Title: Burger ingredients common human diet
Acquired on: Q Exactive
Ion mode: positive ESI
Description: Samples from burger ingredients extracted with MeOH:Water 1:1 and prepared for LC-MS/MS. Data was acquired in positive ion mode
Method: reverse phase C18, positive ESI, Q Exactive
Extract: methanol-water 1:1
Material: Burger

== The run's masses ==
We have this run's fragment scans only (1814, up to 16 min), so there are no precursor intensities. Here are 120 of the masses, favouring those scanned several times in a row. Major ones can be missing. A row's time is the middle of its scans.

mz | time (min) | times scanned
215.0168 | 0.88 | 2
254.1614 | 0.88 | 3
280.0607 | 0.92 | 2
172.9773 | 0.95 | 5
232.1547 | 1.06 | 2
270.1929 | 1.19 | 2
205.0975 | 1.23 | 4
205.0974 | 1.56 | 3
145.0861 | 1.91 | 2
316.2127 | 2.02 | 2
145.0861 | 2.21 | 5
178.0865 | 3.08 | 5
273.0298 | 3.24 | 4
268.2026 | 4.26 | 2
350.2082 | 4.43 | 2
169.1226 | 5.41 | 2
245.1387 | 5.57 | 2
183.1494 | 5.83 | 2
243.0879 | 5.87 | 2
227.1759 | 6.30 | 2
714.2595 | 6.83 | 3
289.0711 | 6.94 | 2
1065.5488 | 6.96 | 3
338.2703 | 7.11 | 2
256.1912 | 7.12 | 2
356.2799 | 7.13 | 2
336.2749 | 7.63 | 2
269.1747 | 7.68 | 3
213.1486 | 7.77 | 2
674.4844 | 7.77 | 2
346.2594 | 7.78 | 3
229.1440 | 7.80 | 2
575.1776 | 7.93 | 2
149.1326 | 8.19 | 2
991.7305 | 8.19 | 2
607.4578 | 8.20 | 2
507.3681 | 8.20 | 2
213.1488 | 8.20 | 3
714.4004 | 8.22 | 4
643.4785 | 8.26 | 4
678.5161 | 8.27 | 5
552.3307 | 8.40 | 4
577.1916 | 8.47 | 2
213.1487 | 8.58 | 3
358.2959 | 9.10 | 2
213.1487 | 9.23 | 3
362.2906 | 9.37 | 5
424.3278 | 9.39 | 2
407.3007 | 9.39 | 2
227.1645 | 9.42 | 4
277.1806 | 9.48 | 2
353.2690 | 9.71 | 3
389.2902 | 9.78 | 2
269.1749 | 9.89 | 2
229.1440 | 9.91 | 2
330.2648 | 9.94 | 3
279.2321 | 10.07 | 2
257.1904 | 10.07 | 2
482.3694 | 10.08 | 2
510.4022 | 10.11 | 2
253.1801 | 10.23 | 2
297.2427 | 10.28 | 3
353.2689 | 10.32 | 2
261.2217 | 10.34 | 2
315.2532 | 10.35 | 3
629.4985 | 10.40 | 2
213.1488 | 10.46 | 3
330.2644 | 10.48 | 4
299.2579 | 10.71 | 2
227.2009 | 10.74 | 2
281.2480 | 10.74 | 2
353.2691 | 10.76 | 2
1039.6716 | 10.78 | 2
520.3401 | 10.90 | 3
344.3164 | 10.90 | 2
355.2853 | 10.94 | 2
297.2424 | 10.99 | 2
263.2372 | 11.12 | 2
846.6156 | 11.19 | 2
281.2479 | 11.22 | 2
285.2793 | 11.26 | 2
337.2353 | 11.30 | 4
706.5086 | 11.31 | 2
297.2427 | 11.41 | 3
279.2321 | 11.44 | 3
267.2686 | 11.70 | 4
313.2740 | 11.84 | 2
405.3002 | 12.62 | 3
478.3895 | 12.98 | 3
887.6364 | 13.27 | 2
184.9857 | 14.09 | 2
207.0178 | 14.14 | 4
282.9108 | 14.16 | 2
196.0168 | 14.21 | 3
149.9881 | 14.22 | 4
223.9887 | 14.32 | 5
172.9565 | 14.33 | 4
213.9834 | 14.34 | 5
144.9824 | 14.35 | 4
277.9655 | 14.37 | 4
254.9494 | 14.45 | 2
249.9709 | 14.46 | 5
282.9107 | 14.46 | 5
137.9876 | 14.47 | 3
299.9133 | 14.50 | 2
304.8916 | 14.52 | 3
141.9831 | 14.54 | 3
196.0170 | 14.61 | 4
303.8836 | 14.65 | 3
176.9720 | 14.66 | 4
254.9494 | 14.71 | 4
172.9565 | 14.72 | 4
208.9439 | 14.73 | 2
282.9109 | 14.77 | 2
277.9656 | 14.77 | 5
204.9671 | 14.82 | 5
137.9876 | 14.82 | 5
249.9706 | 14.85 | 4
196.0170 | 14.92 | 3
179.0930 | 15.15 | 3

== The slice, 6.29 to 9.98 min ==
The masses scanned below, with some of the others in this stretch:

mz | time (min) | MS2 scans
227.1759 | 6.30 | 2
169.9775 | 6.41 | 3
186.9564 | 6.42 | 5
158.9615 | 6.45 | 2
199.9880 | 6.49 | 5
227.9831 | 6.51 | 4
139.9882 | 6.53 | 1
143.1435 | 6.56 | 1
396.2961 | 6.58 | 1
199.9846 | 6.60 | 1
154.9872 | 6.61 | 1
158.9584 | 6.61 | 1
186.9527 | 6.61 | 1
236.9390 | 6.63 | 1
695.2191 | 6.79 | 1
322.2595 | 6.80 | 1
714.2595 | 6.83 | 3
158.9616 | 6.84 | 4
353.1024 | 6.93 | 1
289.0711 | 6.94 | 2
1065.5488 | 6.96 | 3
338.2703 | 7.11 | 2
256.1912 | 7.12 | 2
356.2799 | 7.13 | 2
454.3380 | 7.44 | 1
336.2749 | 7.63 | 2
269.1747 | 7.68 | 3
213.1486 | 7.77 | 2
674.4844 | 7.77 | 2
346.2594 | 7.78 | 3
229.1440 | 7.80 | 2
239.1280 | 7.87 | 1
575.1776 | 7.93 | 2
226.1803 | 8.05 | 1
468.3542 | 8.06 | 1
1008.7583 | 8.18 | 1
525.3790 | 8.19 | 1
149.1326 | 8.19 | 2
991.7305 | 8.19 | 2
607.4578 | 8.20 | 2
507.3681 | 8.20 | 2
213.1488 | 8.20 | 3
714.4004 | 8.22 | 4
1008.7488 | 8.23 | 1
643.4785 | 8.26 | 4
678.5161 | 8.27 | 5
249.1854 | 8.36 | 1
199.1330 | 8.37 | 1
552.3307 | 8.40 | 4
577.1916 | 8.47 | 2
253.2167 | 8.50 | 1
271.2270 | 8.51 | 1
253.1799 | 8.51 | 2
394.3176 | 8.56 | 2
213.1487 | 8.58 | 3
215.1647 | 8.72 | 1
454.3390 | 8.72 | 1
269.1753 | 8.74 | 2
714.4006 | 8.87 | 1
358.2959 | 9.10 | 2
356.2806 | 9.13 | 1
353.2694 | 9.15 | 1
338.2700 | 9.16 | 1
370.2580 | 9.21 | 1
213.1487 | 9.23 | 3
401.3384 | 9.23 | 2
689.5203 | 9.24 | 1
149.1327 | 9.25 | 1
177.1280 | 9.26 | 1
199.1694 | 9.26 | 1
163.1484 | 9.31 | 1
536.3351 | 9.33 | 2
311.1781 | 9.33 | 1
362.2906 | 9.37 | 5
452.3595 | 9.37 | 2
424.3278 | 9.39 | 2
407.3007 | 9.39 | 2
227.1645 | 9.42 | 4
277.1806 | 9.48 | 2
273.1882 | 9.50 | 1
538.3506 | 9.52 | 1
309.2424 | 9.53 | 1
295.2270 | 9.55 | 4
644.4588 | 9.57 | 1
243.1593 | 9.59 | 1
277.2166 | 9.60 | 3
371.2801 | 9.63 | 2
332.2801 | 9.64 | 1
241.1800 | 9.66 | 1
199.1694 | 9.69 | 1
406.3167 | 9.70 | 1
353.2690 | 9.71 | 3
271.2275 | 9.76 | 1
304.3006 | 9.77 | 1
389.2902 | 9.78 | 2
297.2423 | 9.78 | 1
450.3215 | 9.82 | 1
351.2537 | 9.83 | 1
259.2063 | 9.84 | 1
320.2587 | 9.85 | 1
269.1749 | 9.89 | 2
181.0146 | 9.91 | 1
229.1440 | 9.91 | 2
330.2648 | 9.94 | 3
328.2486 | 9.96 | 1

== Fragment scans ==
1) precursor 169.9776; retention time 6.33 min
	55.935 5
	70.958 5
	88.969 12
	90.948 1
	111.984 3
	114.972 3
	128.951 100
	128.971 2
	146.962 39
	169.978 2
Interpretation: Likely inorganic or metal-containing ion. Confidence 0.80.

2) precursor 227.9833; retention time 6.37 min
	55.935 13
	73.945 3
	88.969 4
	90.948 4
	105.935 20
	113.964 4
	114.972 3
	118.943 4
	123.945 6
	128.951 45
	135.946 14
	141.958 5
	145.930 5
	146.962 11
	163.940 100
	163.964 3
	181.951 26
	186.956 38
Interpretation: Likely inorganic or metal-containing ion. Confidence 0.80.

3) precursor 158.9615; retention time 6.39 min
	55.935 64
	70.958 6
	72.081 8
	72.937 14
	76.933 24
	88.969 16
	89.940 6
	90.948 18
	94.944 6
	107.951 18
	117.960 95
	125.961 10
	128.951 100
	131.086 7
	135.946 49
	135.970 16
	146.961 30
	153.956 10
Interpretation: Likely salt cluster ion. Confidence 0.80.

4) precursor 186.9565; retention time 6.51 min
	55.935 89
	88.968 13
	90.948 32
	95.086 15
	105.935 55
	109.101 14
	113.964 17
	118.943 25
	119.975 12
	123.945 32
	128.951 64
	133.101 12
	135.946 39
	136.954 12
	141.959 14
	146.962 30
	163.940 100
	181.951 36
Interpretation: Likely inorganic or metal-containing ion. Confidence 0.80.

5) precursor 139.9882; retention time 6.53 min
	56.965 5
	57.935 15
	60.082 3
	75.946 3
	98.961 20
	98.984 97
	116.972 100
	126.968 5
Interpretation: Likely inorganic or metal-containing ion. Confidence 0.80.

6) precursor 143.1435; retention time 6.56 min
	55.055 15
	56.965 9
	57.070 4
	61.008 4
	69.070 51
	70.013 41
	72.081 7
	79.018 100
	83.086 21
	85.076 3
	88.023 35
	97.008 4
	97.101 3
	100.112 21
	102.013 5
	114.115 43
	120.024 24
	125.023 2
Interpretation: C9H19O+; most likely C9H18O as [M+H]+. No structure assigned. Some main peaks are unassigned, so the spectrum may be mixed.

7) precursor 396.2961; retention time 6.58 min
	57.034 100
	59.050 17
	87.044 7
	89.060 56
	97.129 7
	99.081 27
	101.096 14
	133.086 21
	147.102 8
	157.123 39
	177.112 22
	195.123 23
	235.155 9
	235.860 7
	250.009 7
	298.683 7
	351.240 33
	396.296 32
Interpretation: Tentative composition C19H42NO7+. This spectrum alone may not be enough to confirm it. Confidence 0.55.
Peak assignments: m/z 57.034 C3H5O+; m/z 59.050 C3H7O+; m/z 87.044 C4H7O2+; m/z 89.060 C4H9O2+; m/z 99.081 C6H11O+; m/z 101.096 C6H13O+; m/z 133.086 C6H13O3+; m/z 147.102 C7H15O3+; m/z 157.123 C9H17O2+; m/z 177.112 C8H17O4+; m/z 195.123 C8H19O5+; m/z 235.155 C11H23O5+ (loss of C8H19NO2); m/z 396.296 C19H42NO7+ (precursor)
Ranked candidates for C19H38O7 [M+NH4]+: C=CCOCC(C)OCC(C)OCC(C)OCC(C)OCCOCCO (in silico): 6%; C=CCOCC(C)OCC(C)OCC(C)OCC(C)OCC(O)COC (in silico): 4%; something else: 90%

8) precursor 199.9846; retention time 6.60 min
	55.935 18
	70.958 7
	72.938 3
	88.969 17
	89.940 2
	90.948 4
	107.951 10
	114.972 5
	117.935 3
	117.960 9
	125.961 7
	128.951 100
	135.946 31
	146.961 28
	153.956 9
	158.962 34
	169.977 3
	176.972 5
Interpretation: Likely inorganic or metal-containing ion. Confidence 0.80.

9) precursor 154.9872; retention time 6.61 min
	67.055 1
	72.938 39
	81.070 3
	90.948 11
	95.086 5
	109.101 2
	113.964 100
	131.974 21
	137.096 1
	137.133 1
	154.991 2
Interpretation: Likely inorganic or metal-containing ion. Confidence 0.80.

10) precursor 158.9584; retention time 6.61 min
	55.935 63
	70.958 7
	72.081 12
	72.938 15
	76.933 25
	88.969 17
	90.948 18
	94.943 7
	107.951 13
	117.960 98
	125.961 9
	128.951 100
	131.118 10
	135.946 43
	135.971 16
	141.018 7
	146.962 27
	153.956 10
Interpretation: Likely inorganic or metal-containing ion. Confidence 0.80.

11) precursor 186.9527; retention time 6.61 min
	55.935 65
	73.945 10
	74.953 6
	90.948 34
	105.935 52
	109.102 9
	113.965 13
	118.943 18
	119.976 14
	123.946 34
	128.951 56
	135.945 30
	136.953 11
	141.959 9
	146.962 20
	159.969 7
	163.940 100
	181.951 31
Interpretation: Likely inorganic or metal-containing ion. Confidence 0.80.

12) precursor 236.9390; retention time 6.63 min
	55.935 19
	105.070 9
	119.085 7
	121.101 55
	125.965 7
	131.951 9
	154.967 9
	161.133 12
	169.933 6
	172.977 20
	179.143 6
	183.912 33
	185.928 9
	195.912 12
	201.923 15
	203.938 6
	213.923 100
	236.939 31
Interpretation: Likely inorganic or metal-containing ion. Confidence 0.80.

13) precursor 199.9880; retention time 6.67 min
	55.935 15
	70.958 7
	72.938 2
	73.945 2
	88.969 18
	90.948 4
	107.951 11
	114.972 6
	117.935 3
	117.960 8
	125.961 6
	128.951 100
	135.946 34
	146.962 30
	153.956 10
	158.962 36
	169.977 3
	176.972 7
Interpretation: Likely inorganic or metal-containing ion. Confidence 0.80.

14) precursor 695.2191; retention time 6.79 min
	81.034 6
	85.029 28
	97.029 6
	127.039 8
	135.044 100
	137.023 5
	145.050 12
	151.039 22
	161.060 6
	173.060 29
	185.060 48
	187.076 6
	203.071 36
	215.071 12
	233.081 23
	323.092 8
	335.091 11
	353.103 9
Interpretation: C32H39O17+; most likely C32H38O17 as [M+H]+. No structure assigned. Confidence 0.97.
Peak assignments: m/z 81.034 C5H5O+; m/z 85.029 C4H5O2+; m/z 97.029 C5H5O2+; m/z 127.039 C6H7O3+; m/z 135.044 C8H7O2+; m/z 137.023 C7H5O3+; m/z 145.050 C6H9O4+; m/z 151.039 C8H7O3+; m/z 161.060 C10H9O2+; m/z 173.060 C11H9O2+; m/z 185.060 C12H9O2+; m/z 187.076 C12H11O2+; m/z 203.071 C12H11O3+; m/z 215.071 C13H11O3+; m/z 233.081 C13H13O4+; m/z 323.092 C19H15O5+; m/z 335.091 C20H15O5+; m/z 353.103 C20H17O6+
Ranked candidates for C32H38O17 [M+H]+: Neocuscutoside C, OCC1OC(OCC2OC(Oc3cc4c(cc3C3OCC5C(c6ccc7c(c6)OCO7)OCC35)OCO4)C(O)C(O)C2O)C(O)C(O)C1O: 20%; Sesaminol glucosyl-(1->2)-glucoside, OCC1OC(OC2C(Oc3cc4c(cc3C3OCC5C(c6ccc7c(c6)OCO7)OCC35)OCO4)OC(CO)C(O)C2O)C(O)C(O)C1O: 16%; OCC1OC(OC2C(CO)OC(Oc3cc4c(cc3C3OCC5C(c6ccc7c(c6)OCO7)OCC35)OCO4)C(O)C2O)C(O)C(O)C1O: 7%; OCC1OC(OC2C(O)C(CO)OC(Oc3cc4c(cc3C3OCC5C(c6ccc7c(c6)OCO7)OCC35)OCO4)C2O)C(O)C(O)C1O: 4%; something else: 53%

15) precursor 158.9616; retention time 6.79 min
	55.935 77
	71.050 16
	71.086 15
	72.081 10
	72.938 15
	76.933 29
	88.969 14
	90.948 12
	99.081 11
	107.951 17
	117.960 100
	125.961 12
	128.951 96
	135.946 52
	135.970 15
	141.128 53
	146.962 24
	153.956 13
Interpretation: Likely salt cluster ion. Confidence 0.80.

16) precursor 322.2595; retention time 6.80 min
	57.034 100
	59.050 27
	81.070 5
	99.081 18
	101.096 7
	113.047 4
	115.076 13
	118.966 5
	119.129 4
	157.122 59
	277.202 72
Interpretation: Mass differences fit C2H7N to 277.202. Tentative formulas, best first: C16H36NO5+, score 0.82. If C16H36NO5+: fragments: 277.202 C14H29O5+, 157.122 C9H17O2+, 115.076 C6H11O2+, 101.096 C6H13O+, 99.081 C6H11O+, 81.070 C6H9+, 59.050 C3H7O+, 57.034 C3H5O+. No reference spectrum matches.

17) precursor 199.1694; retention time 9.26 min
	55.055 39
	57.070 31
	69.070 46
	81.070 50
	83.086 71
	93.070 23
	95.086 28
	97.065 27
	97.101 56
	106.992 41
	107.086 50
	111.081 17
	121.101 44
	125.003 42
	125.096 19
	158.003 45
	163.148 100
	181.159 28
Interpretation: Composition C12H23O2+; not identified further. Confidence 1.00.
Peak assignments: m/z 55.055 C4H7+ (loss of C8H16O2); m/z 57.070 C4H9+ (loss of C8H14O2); m/z 69.070 C5H9+ (loss of C7H14O2); m/z 81.070 C6H9+ (loss of C6H14O2); m/z 83.086 C6H11+ (loss of C6H12O2); m/z 93.070 C7H9+; m/z 95.086 C7H11+ (loss of C5H12O2); m/z 97.065 C6H9O+ (loss of C6H14O); m/z 97.101 C7H13+ (loss of C5H10O2); m/z 107.086 C8H11+; m/z 111.081 C7H11O+ (loss of C5H12O); m/z 121.101 C9H13+; m/z 125.096 C8H13O+ (loss of C4H10O); m/z 163.148 C12H19+ (loss of 2 H2O); m/z 181.159 C12H21O+ (loss of H2O)
Ranked candidates: 5-Dodecanolide, CCCCCCCC1CCCC(=O)O1 as [M+H]+: 9%; 3-hydroxylauric acid, CCCCCCCCCC(O)CC(=O)O as [M+H-H2O]+: 6%; 12-Hydroxy lauric acid, O=C(O)CCCCCCCCCCCO as [M+H-H2O]+: 4%; something else: 81%

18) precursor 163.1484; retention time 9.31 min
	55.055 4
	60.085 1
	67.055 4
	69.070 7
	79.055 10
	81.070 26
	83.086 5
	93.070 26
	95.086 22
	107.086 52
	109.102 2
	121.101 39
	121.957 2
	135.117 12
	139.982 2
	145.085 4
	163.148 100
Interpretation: Composition C12H19+; not identified further. Confidence 1.00.
Peak assignments: m/z 55.055 C4H7+ (loss of C8H12); m/z 67.055 C5H7+ (loss of C7H12); m/z 69.070 C5H9+ (loss of C7H10); m/z 79.055 C6H7+ (loss of C6H12); m/z 81.070 C6H9+ (loss of C6H10); m/z 83.086 C6H11+ (loss of C6H8); m/z 93.070 C7H9+ (loss of C5H10); m/z 95.086 C7H11+ (loss of C5H8); m/z 107.086 C8H11+ (loss of C4H8); m/z 109.102 C8H13+ (loss of C4H6); m/z 121.101 C9H13+ (loss of C3H6); m/z 135.117 C10H15+ (loss of C2H4); m/z 163.148 C12H19+ (precursor)

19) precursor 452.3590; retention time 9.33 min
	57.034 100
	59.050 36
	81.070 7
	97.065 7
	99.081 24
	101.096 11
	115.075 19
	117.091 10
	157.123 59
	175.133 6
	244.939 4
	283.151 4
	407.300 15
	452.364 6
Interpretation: C23H50NO7+; most likely C23H46O7 as [M+NH4]+. No structure assigned. Confidence 0.92. Class: Organooxygen compounds.
Peak assignments: m/z 57.034 C3H5O+; m/z 59.050 C3H7O+; m/z 81.070 C6H9+; m/z 97.065 C6H9O+; m/z 99.081 C6H11O+; m/z 101.096 C6H13O+; m/z 115.075 C6H11O2+; m/z 117.091 C6H13O2+; m/z 157.123 C9H17O2+; m/z 175.133 C9H19O3+; m/z 407.300 C21H43O7+ (loss of C2H7N)

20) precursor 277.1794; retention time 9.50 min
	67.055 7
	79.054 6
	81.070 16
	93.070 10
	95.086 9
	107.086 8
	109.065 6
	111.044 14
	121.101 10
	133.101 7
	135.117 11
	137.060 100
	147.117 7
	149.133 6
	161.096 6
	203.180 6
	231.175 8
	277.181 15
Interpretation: Composition C17H25O3+; not identified further. May be an in-source fragment. Confidence 1.00.
Peak assignments: m/z 67.055 C5H7+; m/z 79.054 C6H7+ (loss of C11H18O3); m/z 81.070 C6H9+ (loss of C11H16O3); m/z 93.070 C7H9+ (loss of C10H16O3); m/z 95.086 C7H11+ (loss of C10H14O3); m/z 107.086 C8H11+ (loss of C9H14O3); m/z 109.065 C7H9O+ (loss of C10H16O2); m/z 111.044 C6H7O2+ (loss of C11H18O); m/z 121.101 C9H13+ (loss of C8H12O3); m/z 133.101 C10H13+ (loss of C7H12O3); m/z 135.117 C10H15+ (loss of C7H10O3); m/z 137.060 C8H9O2+ (loss of C9H16O); m/z 147.117 C11H15+ (loss of C6H10O3); m/z 149.133 C11H17+ (loss of C6H8O3); m/z 161.096 C11H13O+ (loss of C6H12O2); m/z 203.180 C15H23+ (loss of C2H2O3); m/z 231.175 C16H23O+ (loss of CH2O2); m/z 277.181 C17H25O3+ (precursor)

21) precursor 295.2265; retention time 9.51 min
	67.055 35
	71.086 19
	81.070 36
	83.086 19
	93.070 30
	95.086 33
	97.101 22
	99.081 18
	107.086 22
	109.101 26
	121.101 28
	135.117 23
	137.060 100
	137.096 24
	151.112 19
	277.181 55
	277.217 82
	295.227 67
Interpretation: Composition C18H31O3+; not identified further. Confidence 1.00.
Peak assignments: m/z 67.055 C5H7+; m/z 71.086 C5H11+; m/z 81.070 C6H9+; m/z 83.086 C6H11+; m/z 93.070 C7H9+; m/z 95.086 C7H11+; m/z 97.101 C7H13+ (loss of C11H18O3); m/z 99.081 C6H11O+ (loss of C12H20O2); m/z 107.086 C8H11+ (loss of C10H20O3); m/z 109.101 C8H13+ (loss of C10H18O3); m/z 121.101 C9H13+ (loss of C9H18O3); m/z 135.117 C10H15+ (loss of C8H16O3); m/z 137.060 C8H9O2+ (loss of C10H22O); m/z 137.096 C9H13O+ (loss of C9H18O2); m/z 151.112 C10H15O+ (loss of C8H16O2); m/z 277.217 C18H29O2+ (loss of H2O); m/z 295.227 C18H31O3+ (precursor)

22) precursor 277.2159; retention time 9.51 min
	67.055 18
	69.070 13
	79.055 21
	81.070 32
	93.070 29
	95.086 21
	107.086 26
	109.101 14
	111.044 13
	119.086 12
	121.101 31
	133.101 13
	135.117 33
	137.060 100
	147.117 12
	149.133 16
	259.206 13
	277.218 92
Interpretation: Composition C18H29O2+; not identified further. Confidence 1.00.
Peak assignments: m/z 67.055 C5H7+; m/z 69.070 C5H9+; m/z 79.055 C6H7+ (loss of C12H22O2); m/z 81.070 C6H9+ (loss of C12H20O2); m/z 93.070 C7H9+ (loss of C11H20O2); m/z 95.086 C7H11+ (loss of C11H18O2); m/z 107.086 C8H11+ (loss of C10H18O2); m/z 109.101 C8H13+ (loss of C10H16O2); m/z 111.044 C6H7O2+ (loss of C12H22); m/z 119.086 C9H11+ (loss of C9H18O2); m/z 121.101 C9H13+ (loss of C9H16O2); m/z 133.101 C10H13+ (loss of C8H16O2); m/z 135.117 C10H15+ (loss of C8H14O2); m/z 137.060 C8H9O2+ (loss of C10H20); m/z 147.117 C11H15+ (loss of C7H14O2); m/z 149.133 C11H17+ (loss of C7H12O2); m/z 259.206 C18H27O+ (loss of H2O); m/z 277.218 C18H29O2+ (precursor)

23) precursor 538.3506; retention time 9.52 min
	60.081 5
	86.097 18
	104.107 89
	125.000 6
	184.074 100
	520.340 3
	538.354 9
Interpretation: Lipid LPC 18:1;O (C26H52NO8P, [M+H]+); chains and positions are not fixed. Confidence 0.91.
Peak assignments: m/z 60.081 C3H10N+; m/z 86.097 C5H12N+; m/z 104.107 C5H14NO+; m/z 125.000 C2H6O4P+; m/z 184.074 C5H15NO4P+; m/z 538.354 C26H53NO8P+ (precursor)

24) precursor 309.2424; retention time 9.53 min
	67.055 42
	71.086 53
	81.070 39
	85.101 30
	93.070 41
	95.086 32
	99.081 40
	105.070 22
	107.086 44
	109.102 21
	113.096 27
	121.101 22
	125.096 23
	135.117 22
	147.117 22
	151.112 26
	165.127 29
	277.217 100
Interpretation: Level 3: related to FA 18:3;O, with +CH2 (+14.0157 Da). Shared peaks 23, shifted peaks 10. That gives C19H32O3 ([M+H]+). Probably one more CH2 (methylated form or homolog); the site is not known. Treat the relationship as a lead only.
Peak assignments: m/z 67.055 C5H7+; m/z 71.086 C5H11+; m/z 81.070 C6H9+; m/z 85.101 C6H13+; m/z 93.070 C7H9+; m/z 95.086 C7H11+; m/z 99.081 C6H11O+; m/z 105.070 C8H9+; m/z 107.086 C8H11+; m/z 109.102 C8H13+; m/z 113.096 C7H13O+ (loss of C12H20O2); m/z 121.101 C9H13+ (loss of C10H20O3); m/z 125.096 C8H13O+ (loss of C11H20O2); m/z 135.117 C10H15+ (loss of C9H18O3); m/z 147.117 C11H15+ (loss of C8H18O3); m/z 151.112 C10H15O+ (loss of C9H18O2); m/z 165.127 C11H17O+ (loss of C8H16O2); m/z 277.217 C18H29O2+ (loss of CH4O)

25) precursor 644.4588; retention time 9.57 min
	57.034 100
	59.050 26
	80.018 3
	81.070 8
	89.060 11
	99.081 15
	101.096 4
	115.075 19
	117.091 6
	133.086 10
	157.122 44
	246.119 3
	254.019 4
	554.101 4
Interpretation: C31H66NO12+; most likely C31H62O12 as [M+NH4]+. No structure assigned. Confidence 0.92. Class: Organooxygen compounds.
Peak assignments: m/z 57.034 C3H5O+; m/z 59.050 C3H7O+; m/z 81.070 C6H9+; m/z 89.060 C4H9O2+; m/z 99.081 C6H11O+; m/z 101.096 C6H13O+; m/z 115.075 C6H11O2+; m/z 117.091 C6H13O2+; m/z 133.086 C6H13O3+; m/z 157.122 C9H17O2+
Ranked candidates for C31H62O12 [M+NH4]+: C=CCOCC(C)OCC(C)OCC(C)OCC(C)OCC(C)OCC(C)OCCOCCOCCOCCOCCO (in silico): 10%; something else: 90%

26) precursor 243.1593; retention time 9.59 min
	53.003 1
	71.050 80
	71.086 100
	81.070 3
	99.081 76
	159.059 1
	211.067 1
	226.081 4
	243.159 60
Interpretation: Composition C13H23O4+; not identified further. Confidence 1.00.
Peak assignments: m/z 71.050 C4H7O+ (loss of C9H16O3); m/z 71.086 C5H11+ (loss of C8H12O4); m/z 99.081 C6H11O+ (loss of C7H12O3); m/z 243.159 C13H23O4+ (precursor)
Ranked candidates for C13H24O5 [M+H-H2O]+: (3-butanoyloxy-2-hydroxypropyl) hexanoate, CCCCCC(=O)OCC(O)COC(=O)CCC: 13%; (1-butanoyloxy-3-hydroxypropan-2-yl) hexanoate, CCCCCC(=O)OC(CO)COC(=O)CCC (in silico): 4%; something else: 83%

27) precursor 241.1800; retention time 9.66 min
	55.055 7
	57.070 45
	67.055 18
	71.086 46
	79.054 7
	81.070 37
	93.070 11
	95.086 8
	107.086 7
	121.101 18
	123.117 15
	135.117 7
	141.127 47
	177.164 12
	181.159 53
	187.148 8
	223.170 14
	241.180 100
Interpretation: Composition C14H25O3+; not identified further. Confidence 1.00.
Peak assignments: m/z 55.055 C4H7+ (loss of C10H18O3); m/z 57.070 C4H9+ (loss of C10H16O3); m/z 67.055 C5H7+ (loss of C9H18O3); m/z 71.086 C5H11+ (loss of C9H14O3); m/z 79.054 C6H7+ (loss of C8H18O3); m/z 81.070 C6H9+ (loss of C8H16O3); m/z 93.070 C7H9+ (loss of C7H16O3); m/z 95.086 C7H11+ (loss of C7H14O3); m/z 107.086 C8H11+ (loss of C6H14O3); m/z 121.101 C9H13+ (loss of C5H12O3); m/z 123.117 C9H15+ (loss of C5H10O3); m/z 135.117 C10H15+ (loss of C4H10O3); m/z 141.127 C9H17O+ (loss of C5H8O2); m/z 177.164 C13H21+ (loss of CH2O2 + H2O); m/z 181.159 C12H21O+ (loss of C2H4O2); m/z 187.148 C14H19+ (loss of 3 H2O); m/z 223.170 C14H23O2+ (loss of H2O); m/z 241.180 C14H25O3+ (precursor)
Ranked candidates for C14H26O4 [M+H-H2O]+: CCCCCCCCC(=O)CCC(O)CC(=O)O (in silico): 9%; 6-hydroxy-4-oxotetradecanoic acid, CCCCCCCCC(O)CC(=O)CCC(=O)O: 4%; something else: 87%

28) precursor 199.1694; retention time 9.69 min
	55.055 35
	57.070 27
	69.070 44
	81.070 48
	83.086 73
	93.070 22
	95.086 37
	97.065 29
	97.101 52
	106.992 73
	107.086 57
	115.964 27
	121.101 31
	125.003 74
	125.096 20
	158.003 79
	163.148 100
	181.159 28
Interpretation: Composition C12H23O2+; not identified further. Confidence 1.00.
Peak assignments: m/z 55.055 C4H7+ (loss of C8H16O2); m/z 57.070 C4H9+ (loss of C8H14O2); m/z 69.070 C5H9+ (loss of C7H14O2); m/z 81.070 C6H9+ (loss of C6H14O2); m/z 83.086 C6H11+ (loss of C6H12O2); m/z 93.070 C7H9+; m/z 95.086 C7H11+ (loss of C5H12O2); m/z 97.065 C6H9O+ (loss of C6H14O); m/z 97.101 C7H13+ (loss of C5H10O2); m/z 107.086 C8H11+; m/z 121.101 C9H13+; m/z 125.096 C8H13O+ (loss of C4H10O); m/z 163.148 C12H19+ (loss of 2 H2O); m/z 181.159 C12H21O+ (loss of H2O)

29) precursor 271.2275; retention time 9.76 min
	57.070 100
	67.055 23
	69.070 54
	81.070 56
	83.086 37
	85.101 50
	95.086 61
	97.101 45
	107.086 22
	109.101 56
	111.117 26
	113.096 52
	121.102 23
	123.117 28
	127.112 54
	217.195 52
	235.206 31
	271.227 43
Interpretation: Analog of FA 18:2;O; mass difference -26.0157, -C2H2. (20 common, 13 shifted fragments) Likely C16H30O3, observed as [M+H]+. The scaffold is a hypothesis.
Peak assignments: m/z 57.070 C4H9+; m/z 67.055 C5H7+; m/z 69.070 C5H9+; m/z 81.070 C6H9+ (loss of C10H22O3); m/z 83.086 C6H11+ (loss of C10H20O3); m/z 85.101 C6H13+ (loss of C10H18O3); m/z 95.086 C7H11+ (loss of C9H20O3); m/z 97.101 C7H13+ (loss of C9H18O3); m/z 107.086 C8H11+; m/z 109.101 C8H13+ (loss of C8H18O3); m/z 111.117 C8H15+ (loss of C8H16O3); m/z 113.096 C7H13O+ (loss of C9H18O2); m/z 121.102 C9H13+; m/z 123.117 C9H15+ (loss of C7H16O3); m/z 127.112 C8H15O+ (loss of C8H16O2); m/z 217.195 C16H25+ (loss of 3 H2O); m/z 235.206 C16H27O+ (loss of 2 H2O); m/z 271.227 C16H31O3+ (precursor)

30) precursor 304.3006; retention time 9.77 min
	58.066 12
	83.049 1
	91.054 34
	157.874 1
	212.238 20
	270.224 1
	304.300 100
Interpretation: [M]+ of C21H38N: Benzododecinium, CCCCCCCCCCCC[N+](C)(C)Cc1ccccc1, or an isomer much like it. Confidence 0.97. Class: Benzene and substituted derivatives.
Peak assignments: m/z 58.066 C3H8N+; m/z 91.054 C7H7+; m/z 212.238 C14H30N+ (loss of C7H8); m/z 304.300 C21H38N+ (precursor)

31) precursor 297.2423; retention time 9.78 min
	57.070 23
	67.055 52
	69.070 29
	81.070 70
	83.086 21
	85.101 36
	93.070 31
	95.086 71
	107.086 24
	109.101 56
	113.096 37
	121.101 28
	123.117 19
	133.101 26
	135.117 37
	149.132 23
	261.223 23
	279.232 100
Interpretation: Composition C18H33O3+; not identified further. Confidence 1.00.
Peak assignments: m/z 57.070 C4H9+; m/z 67.055 C5H7+; m/z 69.070 C5H9+; m/z 81.070 C6H9+; m/z 83.086 C6H11+; m/z 85.101 C6H13+; m/z 93.070 C7H9+; m/z 95.086 C7H11+; m/z 107.086 C8H11+ (loss of C10H22O3); m/z 109.101 C8H13+ (loss of C10H20O3); m/z 113.096 C7H13O+ (loss of C11H20O2); m/z 121.101 C9H13+ (loss of C9H20O3); m/z 123.117 C9H15+ (loss of C9H18O3); m/z 133.101 C10H13+; m/z 135.117 C10H15+ (loss of C8H18O3); m/z 149.132 C11H17+ (loss of C7H16O3); m/z 279.232 C18H31O2+ (loss of H2O)

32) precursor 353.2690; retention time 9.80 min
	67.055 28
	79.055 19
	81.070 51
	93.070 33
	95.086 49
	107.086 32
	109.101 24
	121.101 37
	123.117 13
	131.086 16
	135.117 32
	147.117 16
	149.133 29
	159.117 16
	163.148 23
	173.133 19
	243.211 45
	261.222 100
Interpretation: Composition C21H37O4+; not identified further. Confidence 1.00. Class: Fatty Acyls.
Peak assignments: m/z 67.055 C5H7+; m/z 79.055 C6H7+; m/z 81.070 C6H9+; m/z 93.070 C7H9+; m/z 95.086 C7H11+; m/z 107.086 C8H11+; m/z 109.101 C8H13+; m/z 121.101 C9H13+; m/z 123.117 C9H15+; m/z 131.086 C10H11+; m/z 135.117 C10H15+; m/z 147.117 C11H15+; m/z 149.133 C11H17+; m/z 159.117 C12H15+; m/z 163.148 C12H19+ (loss of C9H18O4); m/z 173.133 C13H17+; m/z 243.211 C18H27+; m/z 261.222 C18H29O+ (loss of C3H8O3)

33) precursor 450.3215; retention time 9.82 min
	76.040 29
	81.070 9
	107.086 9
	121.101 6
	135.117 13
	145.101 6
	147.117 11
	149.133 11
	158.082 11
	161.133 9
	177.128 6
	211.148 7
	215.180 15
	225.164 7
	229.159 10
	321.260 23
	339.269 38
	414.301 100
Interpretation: [M+H]+ of C26H43NO5: Glycoursodeoxycholic acid, CC(CCC(=O)NCC(=O)O)C1CCC2C3C(O)CC4CC(O)CCC4(C)C3CCC12C, or an isomer much like it. Confidence 0.98. Class: Steroids and steroid derivatives.
Peak assignments: m/z 76.040 C2H6NO2+; m/z 81.070 C6H9+; m/z 107.086 C8H11+; m/z 121.101 C9H13+; m/z 135.117 C10H15+; m/z 145.101 C11H13+; m/z 147.117 C11H15+; m/z 149.133 C11H17+; m/z 158.082 C7H12NO3+; m/z 161.133 C12H17+; m/z 177.128 C12H17O+; m/z 211.148 C16H19+; m/z 215.180 C16H23+; m/z 225.164 C17H21+; m/z 229.159 C16H21O+; m/z 339.269 C24H35O+; m/z 414.301 C26H40NO3+ (loss of 2 H2O)

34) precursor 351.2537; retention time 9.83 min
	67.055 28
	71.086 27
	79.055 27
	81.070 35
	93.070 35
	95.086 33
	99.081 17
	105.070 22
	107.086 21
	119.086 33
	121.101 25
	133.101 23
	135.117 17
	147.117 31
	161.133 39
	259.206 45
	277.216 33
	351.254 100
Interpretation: Composition C21H35O4+; not identified further. Confidence 1.00.
Peak assignments: m/z 67.055 C5H7+; m/z 71.086 C5H11+; m/z 79.055 C6H7+; m/z 81.070 C6H9+; m/z 93.070 C7H9+; m/z 95.086 C7H11+; m/z 99.081 C6H11O+; m/z 105.070 C8H9+; m/z 107.086 C8H11+; m/z 119.086 C9H11+; m/z 121.101 C9H13+; m/z 133.101 C10H13+; m/z 135.117 C10H15+; m/z 147.117 C11H15+; m/z 161.133 C12H17+ (loss of C9H18O4); m/z 259.206 C18H27O+ (loss of C3H8O3); m/z 277.216 C18H29O2+ (loss of C3H6O2); m/z 351.254 C21H35O4+ (precursor)

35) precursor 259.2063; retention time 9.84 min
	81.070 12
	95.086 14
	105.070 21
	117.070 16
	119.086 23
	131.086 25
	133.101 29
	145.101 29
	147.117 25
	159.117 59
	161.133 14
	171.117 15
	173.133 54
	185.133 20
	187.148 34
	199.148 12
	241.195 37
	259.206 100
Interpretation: Precursor ion composition C18H27O+; no structure assigned.
Peak assignments: m/z 81.070 C6H9+ (loss of C12H18O); m/z 95.086 C7H11+ (loss of C11H16O); m/z 105.070 C8H9+ (loss of C10H18O); m/z 117.070 C9H9+ (loss of C9H18O); m/z 119.086 C9H11+ (loss of C9H16O); m/z 131.086 C10H11+ (loss of C8H16O); m/z 133.101 C10H13+ (loss of C8H14O); m/z 145.101 C11H13+ (loss of C7H14O); m/z 147.117 C11H15+ (loss of C7H12O); m/z 159.117 C12H15+ (loss of C6H12O); m/z 161.133 C12H17+ (loss of C6H10O); m/z 171.117 C13H15+ (loss of C5H12O); m/z 173.133 C13H17+ (loss of C5H10O); m/z 185.133 C14H17+ (loss of C4H10O); m/z 187.148 C14H19+ (loss of C4H8O); m/z 199.148 C15H19+ (loss of C3H8O); m/z 241.195 C18H25+ (loss of H2O); m/z 259.206 C18H27O+ (precursor)

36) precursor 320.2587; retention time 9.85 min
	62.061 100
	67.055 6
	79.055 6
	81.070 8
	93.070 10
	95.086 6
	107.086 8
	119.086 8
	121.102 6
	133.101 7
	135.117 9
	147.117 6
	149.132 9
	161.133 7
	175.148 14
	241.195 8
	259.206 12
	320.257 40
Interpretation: N-acylethanolamine; NAE 18:4; C20H33NO2; [M+H]+.
Peak assignments: m/z 62.061 C2H8NO+; m/z 67.055 C5H7+; m/z 79.055 C6H7+; m/z 81.070 C6H9+; m/z 93.070 C7H9+; m/z 95.086 C7H11+; m/z 107.086 C8H11+; m/z 119.086 C9H11+; m/z 121.102 C9H13+ (loss of C11H21NO2); m/z 133.101 C10H13+ (loss of C10H21NO2); m/z 135.117 C10H15+ (loss of C10H19NO2); m/z 147.117 C11H15+ (loss of C9H19NO2); m/z 149.132 C11H17+ (loss of C9H17NO2); m/z 161.133 C12H17+ (loss of C8H17NO2); m/z 175.148 C13H19+ (loss of C7H15NO2); m/z 241.195 C18H25+; m/z 259.206 C18H27O+ (loss of C2H7NO); m/z 320.257 C20H34NO2+ (precursor)

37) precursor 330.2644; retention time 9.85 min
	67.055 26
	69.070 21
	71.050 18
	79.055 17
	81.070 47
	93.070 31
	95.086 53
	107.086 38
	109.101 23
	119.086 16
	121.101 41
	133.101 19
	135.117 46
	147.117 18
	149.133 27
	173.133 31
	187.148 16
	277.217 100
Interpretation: C18H36NO4+; most likely C18H32O4 as [M+NH4]+. No structure assigned. Confidence 0.92.
Peak assignments: m/z 67.055 C5H7+; m/z 69.070 C5H9+; m/z 71.050 C4H7O+; m/z 79.055 C6H7+; m/z 81.070 C6H9+; m/z 93.070 C7H9+; m/z 95.086 C7H11+; m/z 107.086 C8H11+; m/z 109.101 C8H13+; m/z 119.086 C9H11+; m/z 121.101 C9H13+; m/z 133.101 C10H13+; m/z 135.117 C10H15+; m/z 147.117 C11H15+; m/z 149.133 C11H17+; m/z 173.133 C13H17+; m/z 277.217 C18H29O2+ (loss of 2 H2O + NH3)

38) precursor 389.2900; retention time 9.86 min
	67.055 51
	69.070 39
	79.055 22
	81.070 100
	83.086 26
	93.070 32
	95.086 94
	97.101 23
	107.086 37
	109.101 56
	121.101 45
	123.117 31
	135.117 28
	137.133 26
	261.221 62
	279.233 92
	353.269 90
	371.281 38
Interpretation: C21H41O6+; most likely C21H40O6 as [M+H]+. No structure assigned. Confidence 0.98. Class: Fatty Acyls.
Peak assignments: m/z 67.055 C5H7+; m/z 69.070 C5H9+; m/z 79.055 C6H7+; m/z 81.070 C6H9+; m/z 83.086 C6H11+; m/z 93.070 C7H9+; m/z 95.086 C7H11+; m/z 97.101 C7H13+; m/z 107.086 C8H11+; m/z 109.101 C8H13+; m/z 121.101 C9H13+; m/z 123.117 C9H15+; m/z 135.117 C10H15+; m/z 137.133 C10H17+; m/z 261.221 C18H29O+; m/z 279.233 C18H31O2+; m/z 353.269 C21H37O4+ (loss of 2 H2O)

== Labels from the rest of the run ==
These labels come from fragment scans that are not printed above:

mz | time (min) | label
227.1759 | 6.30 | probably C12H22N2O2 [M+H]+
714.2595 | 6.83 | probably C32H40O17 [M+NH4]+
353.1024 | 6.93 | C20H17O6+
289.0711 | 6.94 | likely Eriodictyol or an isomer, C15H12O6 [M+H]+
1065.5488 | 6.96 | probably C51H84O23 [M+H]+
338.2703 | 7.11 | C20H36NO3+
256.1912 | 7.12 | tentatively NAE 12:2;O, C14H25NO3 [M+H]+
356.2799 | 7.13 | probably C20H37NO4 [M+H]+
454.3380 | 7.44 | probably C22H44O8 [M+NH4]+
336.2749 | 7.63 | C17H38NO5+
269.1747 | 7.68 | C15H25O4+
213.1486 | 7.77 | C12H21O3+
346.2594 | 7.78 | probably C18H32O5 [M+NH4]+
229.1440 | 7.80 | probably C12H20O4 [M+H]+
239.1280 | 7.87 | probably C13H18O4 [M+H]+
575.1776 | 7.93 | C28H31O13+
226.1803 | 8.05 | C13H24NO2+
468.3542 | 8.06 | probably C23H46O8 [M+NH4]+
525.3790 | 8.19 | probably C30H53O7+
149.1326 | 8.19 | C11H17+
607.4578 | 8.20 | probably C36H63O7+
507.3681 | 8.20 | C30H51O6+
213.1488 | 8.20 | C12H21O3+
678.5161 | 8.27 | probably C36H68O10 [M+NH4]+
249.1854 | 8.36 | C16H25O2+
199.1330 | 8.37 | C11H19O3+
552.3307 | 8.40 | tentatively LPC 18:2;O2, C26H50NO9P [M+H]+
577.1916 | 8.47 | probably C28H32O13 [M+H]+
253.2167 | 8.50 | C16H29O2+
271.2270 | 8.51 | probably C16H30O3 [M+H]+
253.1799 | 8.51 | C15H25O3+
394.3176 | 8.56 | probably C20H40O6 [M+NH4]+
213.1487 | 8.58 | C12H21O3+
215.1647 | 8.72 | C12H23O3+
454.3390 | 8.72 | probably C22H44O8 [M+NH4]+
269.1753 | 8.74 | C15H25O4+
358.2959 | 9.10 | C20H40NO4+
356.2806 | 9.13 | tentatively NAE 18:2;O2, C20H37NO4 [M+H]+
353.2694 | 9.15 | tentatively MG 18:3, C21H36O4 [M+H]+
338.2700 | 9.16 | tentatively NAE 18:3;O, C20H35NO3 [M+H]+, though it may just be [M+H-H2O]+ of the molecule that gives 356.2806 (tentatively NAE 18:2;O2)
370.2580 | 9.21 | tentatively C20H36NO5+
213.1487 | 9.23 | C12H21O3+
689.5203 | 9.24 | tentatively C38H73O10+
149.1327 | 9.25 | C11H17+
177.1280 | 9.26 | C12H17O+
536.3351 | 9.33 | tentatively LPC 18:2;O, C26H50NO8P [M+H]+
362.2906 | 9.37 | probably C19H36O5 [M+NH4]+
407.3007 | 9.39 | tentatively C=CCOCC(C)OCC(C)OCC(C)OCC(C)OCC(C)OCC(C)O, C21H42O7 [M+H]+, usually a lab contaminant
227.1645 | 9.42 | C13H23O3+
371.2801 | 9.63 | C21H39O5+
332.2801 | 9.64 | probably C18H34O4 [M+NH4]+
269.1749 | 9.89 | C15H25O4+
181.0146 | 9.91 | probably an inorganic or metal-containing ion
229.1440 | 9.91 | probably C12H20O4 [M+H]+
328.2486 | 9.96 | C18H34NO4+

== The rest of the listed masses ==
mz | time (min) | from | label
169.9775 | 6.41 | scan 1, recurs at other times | probably an inorganic or metal-containing ion (perhaps background, or a peak's tail)
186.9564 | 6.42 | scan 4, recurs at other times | probably an inorganic or metal-containing ion (perhaps background, or a peak's tail)
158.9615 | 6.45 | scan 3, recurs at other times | probably a salt cluster ion (perhaps background, or a peak's tail)
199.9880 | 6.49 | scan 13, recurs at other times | probably an inorganic or metal-containing ion (perhaps background, or a peak's tail)
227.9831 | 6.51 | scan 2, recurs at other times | probably an inorganic or metal-containing ion (perhaps background, or a peak's tail)
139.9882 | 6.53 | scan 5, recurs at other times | probably an inorganic or metal-containing ion (perhaps background, or a peak's tail)
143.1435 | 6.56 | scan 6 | probably C9H18O [M+H]+ (the spectrum may be mixed)
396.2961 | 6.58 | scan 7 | tentatively C19H42NO7+
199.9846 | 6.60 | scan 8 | probably an inorganic or metal-containing ion
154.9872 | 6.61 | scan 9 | probably an inorganic or metal-containing ion
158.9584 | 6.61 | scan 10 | probably an inorganic or metal-containing ion
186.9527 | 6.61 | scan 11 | probably an inorganic or metal-containing ion
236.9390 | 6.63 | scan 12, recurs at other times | probably an inorganic or metal-containing ion (perhaps background, or a peak's tail)
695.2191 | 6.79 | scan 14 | probably C32H38O17 [M+H]+
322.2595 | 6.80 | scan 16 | unknown
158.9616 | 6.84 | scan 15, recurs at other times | probably a salt cluster ion (perhaps background, or a peak's tail)
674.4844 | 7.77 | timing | probably [2M+NH4]+ of the molecule that gives 346.2594 (C18H32O5)
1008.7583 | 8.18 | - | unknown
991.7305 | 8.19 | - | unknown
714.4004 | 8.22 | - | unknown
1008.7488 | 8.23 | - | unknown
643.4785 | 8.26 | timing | probably [M+H-H2O]+ of the molecule that gives 678.5161 (C36H68O10)
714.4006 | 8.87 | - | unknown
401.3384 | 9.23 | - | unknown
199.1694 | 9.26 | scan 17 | C12H23O2+
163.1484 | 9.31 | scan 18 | C12H19+
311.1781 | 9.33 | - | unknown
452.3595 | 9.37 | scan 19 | probably C23H46O7 [M+NH4]+
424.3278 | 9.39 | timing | probably [M+NH4]+ of the molecule that gives 407.3007 (tentatively C=CCOCC(C)OCC(C)OCC(C)OCC(C)OCC(C)OCC(C)O), usually a lab contaminant
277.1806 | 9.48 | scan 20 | C17H25O3+
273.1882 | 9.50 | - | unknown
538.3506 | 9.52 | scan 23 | LPC 18:1;O, C26H52NO8P [M+H]+
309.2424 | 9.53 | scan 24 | probably C19H32O3 [M+H]+
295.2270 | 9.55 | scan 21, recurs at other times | C18H31O3+ (perhaps background, or a peak's tail)
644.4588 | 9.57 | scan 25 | probably C31H62O12 [M+NH4]+
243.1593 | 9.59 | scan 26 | C13H23O4+
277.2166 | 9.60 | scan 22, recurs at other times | C18H29O2+ (perhaps background, or a peak's tail)
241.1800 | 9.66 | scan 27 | C14H25O3+
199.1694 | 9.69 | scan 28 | C12H23O2+
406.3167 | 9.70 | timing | probably [M+NH4]+ of the molecule that gives 389.2902 (C21H40O6)
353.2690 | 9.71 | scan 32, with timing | probably [M+H-2H2O]+ of the molecule that gives 389.2902 (C21H40O6)
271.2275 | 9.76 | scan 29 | probably C16H30O3 [M+H]+
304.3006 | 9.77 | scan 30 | Benzododecinium or an isomer, C21H38N [M]+, usually a lab contaminant
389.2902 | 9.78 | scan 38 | probably C21H40O6 [M+H]+
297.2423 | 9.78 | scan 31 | C18H33O3+
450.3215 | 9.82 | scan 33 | Glycoursodeoxycholic acid or an isomer, C26H43NO5 [M+H]+
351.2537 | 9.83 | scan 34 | C21H35O4+
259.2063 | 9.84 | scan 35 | C18H27O+
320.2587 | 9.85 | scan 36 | NAE 18:4, C20H33NO2 [M+H]+
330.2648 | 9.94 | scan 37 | probably C18H32O4 [M+NH4]+

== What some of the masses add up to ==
- At 7.78 min, 2 masses probably come from one molecule, C18H32O5: 346.2594 [M+NH4]+ and 674.4844 [2M+NH4]+.
- At 8.27 min, 2 masses probably come from one molecule, C36H68O10: 678.5161 [M+NH4]+ and 643.4785 [M+H-H2O]+.
- At 9.39 min, 2 masses probably come from one molecule, tentatively C=CCOCC(C)OCC(C)OCC(C)OCC(C)OCC(C)OCC(C)O (C21H42O7), usually a lab contaminant: 407.3007 [M+H]+ and 424.3278 [M+NH4]+.
- At 9.78 min, 3 masses probably come from one molecule, C21H40O6: 389.2902 [M+H]+, 406.3167 [M+NH4]+ and 353.2690 [M+H-2H2O]+.